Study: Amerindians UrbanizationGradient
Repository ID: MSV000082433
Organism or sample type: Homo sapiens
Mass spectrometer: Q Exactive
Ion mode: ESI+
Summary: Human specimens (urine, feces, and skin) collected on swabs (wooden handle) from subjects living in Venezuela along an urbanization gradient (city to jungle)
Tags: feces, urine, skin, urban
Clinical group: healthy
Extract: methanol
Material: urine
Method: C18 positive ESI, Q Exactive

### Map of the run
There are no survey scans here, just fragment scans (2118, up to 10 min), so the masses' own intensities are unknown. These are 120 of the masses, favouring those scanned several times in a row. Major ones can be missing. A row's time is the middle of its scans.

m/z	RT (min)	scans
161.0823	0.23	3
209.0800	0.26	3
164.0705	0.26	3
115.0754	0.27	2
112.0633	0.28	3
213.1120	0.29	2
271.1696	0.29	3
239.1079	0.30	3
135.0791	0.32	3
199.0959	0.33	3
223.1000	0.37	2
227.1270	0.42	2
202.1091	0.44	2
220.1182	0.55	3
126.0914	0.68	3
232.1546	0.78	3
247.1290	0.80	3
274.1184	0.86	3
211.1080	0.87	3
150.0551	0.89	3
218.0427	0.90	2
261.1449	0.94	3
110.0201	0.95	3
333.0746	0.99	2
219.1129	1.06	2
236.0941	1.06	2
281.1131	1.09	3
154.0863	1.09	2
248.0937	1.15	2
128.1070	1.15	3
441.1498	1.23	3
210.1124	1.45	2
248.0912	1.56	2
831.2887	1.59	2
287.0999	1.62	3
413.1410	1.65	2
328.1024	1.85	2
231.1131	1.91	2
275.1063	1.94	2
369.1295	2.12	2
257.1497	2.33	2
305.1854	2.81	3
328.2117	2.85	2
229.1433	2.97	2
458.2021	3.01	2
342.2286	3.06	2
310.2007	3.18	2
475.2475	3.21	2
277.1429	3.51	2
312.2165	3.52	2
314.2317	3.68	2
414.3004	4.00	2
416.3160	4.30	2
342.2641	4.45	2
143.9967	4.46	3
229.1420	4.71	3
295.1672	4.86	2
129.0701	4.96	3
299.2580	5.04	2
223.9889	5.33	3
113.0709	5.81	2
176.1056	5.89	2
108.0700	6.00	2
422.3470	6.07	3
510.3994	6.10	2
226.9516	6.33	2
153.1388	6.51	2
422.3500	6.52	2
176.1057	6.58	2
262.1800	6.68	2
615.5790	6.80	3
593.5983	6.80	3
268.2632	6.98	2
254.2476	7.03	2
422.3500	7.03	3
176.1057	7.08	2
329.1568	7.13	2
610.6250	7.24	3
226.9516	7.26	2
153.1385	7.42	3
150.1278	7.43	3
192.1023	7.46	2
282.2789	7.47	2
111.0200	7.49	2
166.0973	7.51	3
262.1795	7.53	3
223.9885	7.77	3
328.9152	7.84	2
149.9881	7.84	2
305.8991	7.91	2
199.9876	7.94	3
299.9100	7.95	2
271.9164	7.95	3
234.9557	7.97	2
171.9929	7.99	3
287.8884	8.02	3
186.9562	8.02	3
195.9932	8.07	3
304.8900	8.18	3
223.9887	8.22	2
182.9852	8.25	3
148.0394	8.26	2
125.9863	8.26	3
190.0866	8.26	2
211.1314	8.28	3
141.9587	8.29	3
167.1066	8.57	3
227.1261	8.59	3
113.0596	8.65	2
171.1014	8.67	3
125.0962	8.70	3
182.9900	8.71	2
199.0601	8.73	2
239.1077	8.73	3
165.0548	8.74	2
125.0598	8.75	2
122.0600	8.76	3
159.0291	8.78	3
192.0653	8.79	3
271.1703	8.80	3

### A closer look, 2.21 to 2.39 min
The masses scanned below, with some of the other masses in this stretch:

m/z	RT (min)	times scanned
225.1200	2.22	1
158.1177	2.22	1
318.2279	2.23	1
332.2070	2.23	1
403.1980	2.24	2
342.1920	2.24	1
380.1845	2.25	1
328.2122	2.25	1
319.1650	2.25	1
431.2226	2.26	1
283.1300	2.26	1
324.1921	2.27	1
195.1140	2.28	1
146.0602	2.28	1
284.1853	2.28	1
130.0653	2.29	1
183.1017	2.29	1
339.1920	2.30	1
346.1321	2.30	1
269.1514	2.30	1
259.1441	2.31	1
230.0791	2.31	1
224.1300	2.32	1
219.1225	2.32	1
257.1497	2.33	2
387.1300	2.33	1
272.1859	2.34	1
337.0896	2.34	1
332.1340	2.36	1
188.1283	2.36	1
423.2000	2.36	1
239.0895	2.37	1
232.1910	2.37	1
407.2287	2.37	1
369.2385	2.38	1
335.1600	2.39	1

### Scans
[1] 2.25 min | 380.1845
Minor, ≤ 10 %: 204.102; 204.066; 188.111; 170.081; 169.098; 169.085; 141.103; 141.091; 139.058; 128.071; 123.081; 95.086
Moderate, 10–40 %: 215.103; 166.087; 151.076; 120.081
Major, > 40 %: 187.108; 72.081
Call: Low-mass fragments fit 170.081 C8H12NO3+, 141.103 C7H13N2O+, 141.091 C8H13O2+, 120.081 C8H10N+, 72.081 C4H10N+. Often a marker: 120.081 (phenylalanine immonium); isomers are possible. Formula candidates: C15H30N3O6S+, score 0.49. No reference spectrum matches.

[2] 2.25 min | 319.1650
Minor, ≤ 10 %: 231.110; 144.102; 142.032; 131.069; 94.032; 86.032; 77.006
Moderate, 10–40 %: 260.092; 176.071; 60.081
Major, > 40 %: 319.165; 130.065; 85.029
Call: Likely C[N+](C)(C)CC(CC(=O)[O-])OC(=O)Cc1c[nH]c2ccccc12 (C17H22N2O4, [M+H]+).
Peaks: 60.081 C3H10N+ protonated trimethylamine; 85.029 C4H5O2+ acylcarnitine marker; 130.065 C9H8N+ indolylmethyl (quinolinium); 144.102 C7H14NO2+ (piece *C(CC(=O)[O-])C[N+](C)(C)C); 176.071 C10H10NO2+ (piece *OC(=O)Cc1c[nH]c2ccccc12); 260.092 C14H14NO4+ (C3H9N lost); 319.165 C17H23N2O4+ (precursor)
Chance of each structure for C17H22N2O4 [M+H]+: C[N+](C)(C)CC(CC(=O)[O-])OC(=O)Cc1c[nH]c2ccccc12, p=0.72; other, p=0.28

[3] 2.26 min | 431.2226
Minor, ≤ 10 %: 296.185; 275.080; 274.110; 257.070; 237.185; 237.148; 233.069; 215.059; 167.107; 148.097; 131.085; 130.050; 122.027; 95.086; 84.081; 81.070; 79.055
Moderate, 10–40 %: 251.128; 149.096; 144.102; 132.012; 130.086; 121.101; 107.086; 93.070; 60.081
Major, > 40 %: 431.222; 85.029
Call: Ion formula probably C20H35N2O6S+.
Peaks: 60.081 C3H10N+; 79.055 C6H7+; 84.081 C5H10N+; 85.029 C4H5O2+; 93.070 C7H9+; 107.086 C8H11+; 121.101 C9H13+; 122.027 C3H8NO2S+; 130.050 C5H8NO3+; 130.086 C6H12NO2+; 131.085 C10H11+; 132.012 C4H6NO2S+; 144.102 C7H14NO2+; 148.097 C6H14NO3+; 149.096 C10H13O+; 167.107 C10H15O2+; 215.059 C6H15O6S+; 237.185 C15H25O2+ (C5H10N2O4S lost); 251.128 C14H19O4+ (C6H16N2O2S lost); 296.185 C16H26NO4+ (C4H9NO2S lost); 431.222 C20H35N2O6S+ (precursor)

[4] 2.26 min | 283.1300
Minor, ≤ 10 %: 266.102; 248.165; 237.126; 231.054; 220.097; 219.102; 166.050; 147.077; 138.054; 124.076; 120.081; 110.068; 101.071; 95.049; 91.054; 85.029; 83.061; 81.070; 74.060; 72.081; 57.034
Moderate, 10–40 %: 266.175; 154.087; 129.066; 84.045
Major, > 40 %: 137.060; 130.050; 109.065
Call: C13H19N2O5+; most likely C13H18N2O5 as [M+H]+. No structure assigned.
Peaks: 57.034 C3H5O+; 83.061 C4H7N2+; 84.045 C4H6NO+ (C9H13NO4 lost); 85.029 C4H5O2+ (C9H14N2O3 lost); 109.065 C7H9O+ (C6H10N2O4 lost); 120.081 C8H10N+ (C5H9NO5 lost); 129.066 C5H9N2O2+ (C8H10O3 lost); 130.050 C5H8NO3+ (C8H11NO2 lost); 137.060 C8H9O2+ (C5H10N2O3 lost); 138.054 C7H8NO2+ (C6H11NO3 lost); 147.077 C5H11N2O3+ (C8H8O2 lost); 154.087 C8H12NO2+ (C5H7NO3 lost); 166.050 C8H8NO3+ (C5H11NO2 lost); 220.097 C12H14NO3+ (CH5NO2 lost)

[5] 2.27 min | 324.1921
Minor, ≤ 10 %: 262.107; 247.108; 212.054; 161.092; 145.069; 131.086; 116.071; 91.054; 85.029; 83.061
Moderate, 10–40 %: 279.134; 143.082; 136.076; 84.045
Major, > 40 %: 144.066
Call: Ion formula probably C16H26N3O4+. A better scan would help confirm this.
Peaks: 84.045 C4H6NO+; 91.054 C7H7+; 136.076 C8H10NO+ (C8H16N2O3 lost); 143.082 C6H11N2O2+ (C10H15NO2 lost); 144.066 C6H10NO3+ (C10H16N2O lost); 247.108 C13H15N2O3+; 279.134 C14H19N2O4+ (C2H7N lost)

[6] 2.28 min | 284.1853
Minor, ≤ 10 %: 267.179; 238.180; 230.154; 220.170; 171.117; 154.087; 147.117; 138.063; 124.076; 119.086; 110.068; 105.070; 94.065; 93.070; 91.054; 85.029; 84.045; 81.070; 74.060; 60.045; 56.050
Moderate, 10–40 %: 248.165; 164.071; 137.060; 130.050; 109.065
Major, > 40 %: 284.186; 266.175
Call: Ion formula probably C15H26NO4+.
Peaks: 74.060 C3H8NO+; 84.045 C4H6NO+; 109.065 C7H9O+ (C8H17NO3 lost); 124.076 C7H10NO+ (C8H16O3 lost); 130.050 C5H8NO3+ (C10H18O lost); 137.060 C8H9O2+ (C7H17NO2 lost); 154.087 C8H12NO2+ (C7H14O2 lost); 220.170 C14H22NO+ (CH2O2 + H2O lost); 230.154 C15H20NO+ (3 H2O lost); 238.180 C14H24NO2+ (CH2O2 lost); 248.165 C15H22NO2+ (2 H2O lost); 266.175 C15H24NO3+ (H2O lost); 284.186 C15H26NO4+ (precursor)

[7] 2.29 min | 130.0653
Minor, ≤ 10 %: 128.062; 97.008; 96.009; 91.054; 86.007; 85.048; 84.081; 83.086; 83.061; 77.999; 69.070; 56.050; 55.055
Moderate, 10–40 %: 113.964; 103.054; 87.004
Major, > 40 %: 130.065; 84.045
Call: Ion formula probably C9H8N+. May be an in-source fragment.

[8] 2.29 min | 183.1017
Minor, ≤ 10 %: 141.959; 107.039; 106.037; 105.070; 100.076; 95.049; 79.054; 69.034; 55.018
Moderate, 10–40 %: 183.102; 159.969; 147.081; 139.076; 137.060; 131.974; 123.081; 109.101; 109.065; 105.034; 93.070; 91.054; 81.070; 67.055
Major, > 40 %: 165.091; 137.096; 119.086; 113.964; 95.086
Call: C10H15O3+; most likely C10H14O3 as [M+H]+. No structure assigned.
Peaks: 55.018 C3H3O+ (C7H12O2 lost); 67.055 C5H7+ (C5H8O3 lost); 69.034 C4H5O+ (C6H10O2 lost); 79.054 C6H7+ (C4H8O3 lost); 81.070 C6H9+ (C4H6O3 lost); 91.054 C7H7+ (C3H8O3 lost); 93.070 C7H9+ (C3H6O3 lost); 95.049 C6H7O+ (C4H8O2 lost); 95.086 C7H11+ (C3H4O3 lost); 105.034 C7H5O+; 105.070 C8H9+ (C2H6O3 lost); 109.065 C7H9O+ (C3H6O2 lost); 109.101 C8H13+ (C2H2O3 lost); 119.086 C9H11+ (CH2O2 + H2O lost); 123.081 C8H11O+ (C2H4O2 lost); 137.060 C8H9O2+ (C2H6O lost); 137.096 C9H13O+ (CH2O2 lost); 139.076 C8H11O2+ (C2H4O lost); 147.081 C10H11O+ (2 H2O lost); 165.091 C10H13O2+ (H2O lost); 183.102 C10H15O3+ (precursor)

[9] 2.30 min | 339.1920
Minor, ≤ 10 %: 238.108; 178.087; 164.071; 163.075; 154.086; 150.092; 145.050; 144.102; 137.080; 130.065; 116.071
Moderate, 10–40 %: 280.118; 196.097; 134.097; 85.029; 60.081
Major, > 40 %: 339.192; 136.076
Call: Neutral losses: C3H9N to 280.118. Low-mass fragments fit 150.092 C9H12NO+, 144.102 C7H14NO2+, 136.076 C8H10NO+, 134.097 C9H12N+, 116.071 C5H10NO2+, 85.029 C4H5O2+, 60.081 C3H10N+. Often a marker: 136.076 (tyrosine immonium), 85.029 (the acylcarnitine marker); isomers are possible. Formula candidates: C17H27N2O5+, score 0.30. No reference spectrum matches.

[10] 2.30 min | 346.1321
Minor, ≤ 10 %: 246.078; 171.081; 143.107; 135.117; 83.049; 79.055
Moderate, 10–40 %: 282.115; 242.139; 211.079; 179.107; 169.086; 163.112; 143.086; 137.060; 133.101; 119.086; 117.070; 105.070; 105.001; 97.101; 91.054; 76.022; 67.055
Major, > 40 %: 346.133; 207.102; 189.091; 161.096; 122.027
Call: C15H24NO6S+; most likely C15H23NO6S as [M+H]+. No structure assigned.
Peaks: 67.055 C5H7+; 76.022 C2H6NS+; 79.055 C6H7+; 83.049 C5H7O+; 91.054 C7H7+; 97.101 C7H13+; 105.001 C3H5O2S+; 105.070 C8H9+; 117.070 C9H9+; 119.086 C9H11+; 122.027 C3H8NO2S+; 133.101 C10H13+; 135.117 C10H15+; 137.060 C8H9O2+; 143.086 C11H11+; 143.107 C8H15O2+; 161.096 C11H13O+ (C4H11NO5S lost); 163.112 C11H15O+ (C4H9NO5S lost); 169.086 C9H13O3+ (C6H11NO3S lost); 171.081 C12H11O+; 179.107 C11H15O2+ (C4H9NO4S lost); 189.091 C12H13O2+; 207.102 C12H15O3+ (C3H9NO3S lost); 211.079 C11H15O2S+ (C4H9NO4 lost); 242.139 C12H20NO4+ (C3H4O2S lost); 282.115 C14H20NO3S+ (CH2O2 + H2O lost); 346.133 C15H24NO6S+ (precursor)

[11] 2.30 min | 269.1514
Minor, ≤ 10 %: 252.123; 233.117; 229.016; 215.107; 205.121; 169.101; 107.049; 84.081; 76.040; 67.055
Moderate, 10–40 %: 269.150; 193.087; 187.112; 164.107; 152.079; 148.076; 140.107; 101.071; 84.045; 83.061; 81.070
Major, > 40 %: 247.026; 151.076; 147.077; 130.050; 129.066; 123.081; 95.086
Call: Low-mass fragments fit 164.107 C10H14NO+, 147.077 C5H11N2O3+, 140.107 C8H14NO+, 130.050 C5H8NO3+, 129.066 C5H9N2O2+, 123.081 C8H11O+, 107.049 C7H7O+, 101.071 C4H9N2O+, 95.086 C7H11+, 84.081 C5H10N+, 84.045 C4H6NO+, 83.061 C4H7N2+, 81.070 C6H9+, 67.055 C5H7+. Often a marker: 84.045 (glutamate or glutamine fragment); isomers are possible. No formula scored well. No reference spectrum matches.

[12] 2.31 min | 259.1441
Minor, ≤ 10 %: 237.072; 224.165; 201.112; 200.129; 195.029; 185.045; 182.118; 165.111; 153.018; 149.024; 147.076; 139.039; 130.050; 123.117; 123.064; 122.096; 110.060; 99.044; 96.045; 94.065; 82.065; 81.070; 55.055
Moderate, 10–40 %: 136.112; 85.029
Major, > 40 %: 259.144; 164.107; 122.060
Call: C15H19N2O2+; most likely C15H18N2O2 as [M+H]+. No structure assigned.
Peaks: 85.029 C4H5O2+ (C11H14N2 lost); 94.065 C6H8N+ (C9H11NO2 lost); 96.045 C5H6NO+ (C10H13NO lost); 110.060 C6H8NO+ (C9H11NO lost); 122.060 C7H8NO+ (C8H11NO lost); 122.096 C8H12N+ (C7H7NO2 lost); 123.117 C9H15+ (C6H4N2O2 lost); 136.112 C9H14N+ (C6H5NO2 lost); 164.107 C10H14NO+ (C5H5NO lost); 259.144 C15H19N2O2+ (precursor)

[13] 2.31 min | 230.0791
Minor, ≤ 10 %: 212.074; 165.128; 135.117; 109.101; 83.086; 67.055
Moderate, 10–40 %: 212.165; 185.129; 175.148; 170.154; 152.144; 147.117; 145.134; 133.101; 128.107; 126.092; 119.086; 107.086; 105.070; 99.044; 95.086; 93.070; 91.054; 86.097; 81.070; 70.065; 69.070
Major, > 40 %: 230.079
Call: Ion formula probably C11H13NNaO3+. Another ion of the same compound would help confirm this.
Peaks: 67.055 C5H7+ (C6H6NNaO3 lost); 69.070 C5H9+ (C6H4NNaO3 lost); 70.065 C4H8N+ (C7H5NaO3 lost); 81.070 C6H9+ (C5H4NNaO3 lost); 83.086 C6H11+ (C5H2NNaO3 lost); 91.054 C7H7+ (C4H6NNaO3 lost); 93.070 C7H9+ (C4H4NNaO3 lost); 95.086 C7H11+ (C4H2NNaO3 lost); 99.044 C5H7O2+ (C6H6NNaO lost); 105.070 C8H9+ (C3H4NNaO3 lost); 107.086 C8H11+ (C3H2NNaO3 lost); 109.101 C8H13+ (C3NNaO3 lost); 119.086 C9H11+ (C2H2NNaO3 lost); 126.092 C7H12NO+ (C4HNaO2 lost); 133.101 C10H13+ (CNNaO3 lost); 230.079 C11H13NNaO3+ (precursor)

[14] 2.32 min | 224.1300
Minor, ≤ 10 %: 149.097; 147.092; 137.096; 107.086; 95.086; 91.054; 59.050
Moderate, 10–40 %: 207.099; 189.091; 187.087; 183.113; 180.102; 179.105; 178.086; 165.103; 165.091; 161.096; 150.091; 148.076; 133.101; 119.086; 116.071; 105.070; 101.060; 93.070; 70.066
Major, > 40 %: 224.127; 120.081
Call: Low-mass fragments fit 150.091 C9H12NO+, 149.097 C10H13O+, 147.092 C9H11N2+, 137.096 C9H13O+, 133.101 C10H13+, 120.081 C8H10N+, 119.086 C9H11+, 116.071 C5H10NO2+, 107.086 C8H11+, 105.070 C8H9+, 101.060 C5H9O2+, 95.086 C7H11+, 93.070 C7H9+, 91.054 C7H7+, 70.066 C4H8N+, 59.050 C3H7O+. Often a marker: 120.081 (phenylalanine immonium), 91.054 (benzyl or tropylium), 70.066 (proline immonium); isomers are possible. No formula scored well. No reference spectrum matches.

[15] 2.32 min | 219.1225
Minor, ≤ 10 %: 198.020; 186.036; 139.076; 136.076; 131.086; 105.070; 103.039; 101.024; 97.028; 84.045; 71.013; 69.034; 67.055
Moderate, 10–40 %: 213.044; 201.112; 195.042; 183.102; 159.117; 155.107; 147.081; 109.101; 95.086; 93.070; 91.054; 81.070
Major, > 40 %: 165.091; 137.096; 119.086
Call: [M+H]+ of C10H18O5; a weak lead is 4-hydroxydecanedioic acid, O=C(O)CCCCCC(O)CCC(=O)O or something close to it.
Peaks: 67.055 C5H7+ (C5H12O5 lost); 69.034 C4H5O+ (C6H14O4 lost); 71.013 C3H3O2+ (C7H16O3 lost); 81.070 C6H9+ (C4H10O5 lost); 91.054 C7H7+; 93.070 C7H9+; 95.086 C7H11+ (C3H8O5 lost); 97.028 C5H5O2+; 101.024 C4H5O3+ (C6H14O2 lost); 103.039 C4H7O3+ (C6H12O2 lost); 105.070 C8H9+; 109.101 C8H13+ (C2H6O5 lost); 119.086 C9H11+; 137.096 C9H13O+; 139.076 C8H11O2+; 147.081 C10H11O+; 155.107 C9H15O2+ (CH2O2 + H2O lost); 165.091 C10H13O2+ (3 H2O lost); 183.102 C10H15O3+ (2 H2O lost); 201.112 C10H17O4+ (H2O lost)

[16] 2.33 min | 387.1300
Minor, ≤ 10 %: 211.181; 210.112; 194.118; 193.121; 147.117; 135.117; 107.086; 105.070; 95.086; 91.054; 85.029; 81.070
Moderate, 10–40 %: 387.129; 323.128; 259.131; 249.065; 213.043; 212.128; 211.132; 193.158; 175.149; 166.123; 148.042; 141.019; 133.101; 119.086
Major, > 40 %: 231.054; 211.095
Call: Ion formula probably C17H23O10+. A better scan would help confirm this.

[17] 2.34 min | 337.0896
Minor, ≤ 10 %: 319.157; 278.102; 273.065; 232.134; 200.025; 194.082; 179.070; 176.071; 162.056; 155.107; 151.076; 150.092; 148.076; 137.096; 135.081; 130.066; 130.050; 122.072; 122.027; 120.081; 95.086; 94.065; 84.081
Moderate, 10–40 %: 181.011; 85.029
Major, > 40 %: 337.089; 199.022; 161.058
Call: C14H18NaO8+; most likely C14H18O8 as [M+Na]+. No structure assigned.
Peaks: 85.029 C4H5O2+; 135.081 C9H11O+; 161.058 C8H10NaO2+ (C6H8O6 lost); 181.011 C6H6NaO5+ (C8H12O3 lost); 199.022 C6H8NaO6+ (C8H10O2 lost); 337.089 C14H18NaO8+ (precursor)

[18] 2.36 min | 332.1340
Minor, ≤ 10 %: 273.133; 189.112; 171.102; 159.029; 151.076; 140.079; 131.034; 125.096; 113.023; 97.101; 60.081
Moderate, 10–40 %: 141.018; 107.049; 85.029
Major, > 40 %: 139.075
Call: Elutes with scan 17, and the two masses fit one molecule, C14H18O8, as [M+Na]+ there and [M+NH4]+ here. The ion is then C14H22NO8+.
Peaks: 85.029 C4H5O2+; 107.049 C7H7O+; 113.023 C5H5O3+; 125.096 C8H13O+; 139.075 C8H11O2+ (C6H11NO6 lost); 141.018 C6H5O4+ (C8H17NO4 lost); 159.029 C6H7O5+ (C8H15NO3 lost); 189.112 C9H17O4+ (C5H5NO4 lost)

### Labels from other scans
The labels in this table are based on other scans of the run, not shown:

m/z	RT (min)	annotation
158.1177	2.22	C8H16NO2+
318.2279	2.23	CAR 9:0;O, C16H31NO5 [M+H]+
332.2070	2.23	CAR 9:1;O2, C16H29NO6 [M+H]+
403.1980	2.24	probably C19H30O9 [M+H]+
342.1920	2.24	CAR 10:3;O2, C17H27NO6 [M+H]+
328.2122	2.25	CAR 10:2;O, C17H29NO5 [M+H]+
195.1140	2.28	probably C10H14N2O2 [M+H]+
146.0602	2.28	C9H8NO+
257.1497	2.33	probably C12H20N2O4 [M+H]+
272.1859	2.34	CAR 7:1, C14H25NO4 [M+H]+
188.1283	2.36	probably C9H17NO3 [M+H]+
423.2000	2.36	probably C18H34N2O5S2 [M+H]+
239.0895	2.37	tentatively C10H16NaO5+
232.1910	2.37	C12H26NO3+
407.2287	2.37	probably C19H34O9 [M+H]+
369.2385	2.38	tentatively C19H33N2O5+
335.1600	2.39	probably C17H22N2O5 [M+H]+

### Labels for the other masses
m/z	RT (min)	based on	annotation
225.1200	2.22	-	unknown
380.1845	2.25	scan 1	unknown
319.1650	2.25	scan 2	likely C[N+](C)(C)CC(CC(=O)[O-])OC(=O)Cc1c[nH]c2ccccc12, C17H22N2O4 [M+H]+
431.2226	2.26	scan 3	tentatively C20H35N2O6S+
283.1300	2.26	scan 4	probably C13H18N2O5 [M+H]+
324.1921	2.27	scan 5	tentatively C16H26N3O4+
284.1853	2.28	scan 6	tentatively C15H26NO4+
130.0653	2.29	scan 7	tentatively C9H8N+
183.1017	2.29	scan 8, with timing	probably [M+H-2H2O]+ of the molecule that gives 219.1225 (tentatively 4-hydroxydecanedioic acid or an isomer)
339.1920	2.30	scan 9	unknown
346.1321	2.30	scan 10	probably C15H23NO6S [M+H]+
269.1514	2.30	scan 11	unknown
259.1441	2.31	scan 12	probably C15H18N2O2 [M+H]+
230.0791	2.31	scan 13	tentatively C11H13NNaO3+
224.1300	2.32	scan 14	unknown
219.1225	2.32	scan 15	tentatively 4-hydroxydecanedioic acid or an isomer, C10H18O5 [M+H]+
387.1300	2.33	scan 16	tentatively C17H23O10+
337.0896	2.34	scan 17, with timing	probably [M+Na]+ of the molecule that gives 332.1340 (C14H18O8)
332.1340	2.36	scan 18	probably C14H18O8 [M+NH4]+

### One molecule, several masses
- At 2.32 min, 2 masses probably come from one molecule, tentatively 4-hydroxydecanedioic acid or an isomer (C10H18O5): 219.1225 [M+H]+ and 183.1017 [M+H-2H2O]+.
- At 2.36 min, 2 masses probably come from one molecule, C14H18O8: 332.1340 [M+NH4]+ and 337.0896 [M+Na]+.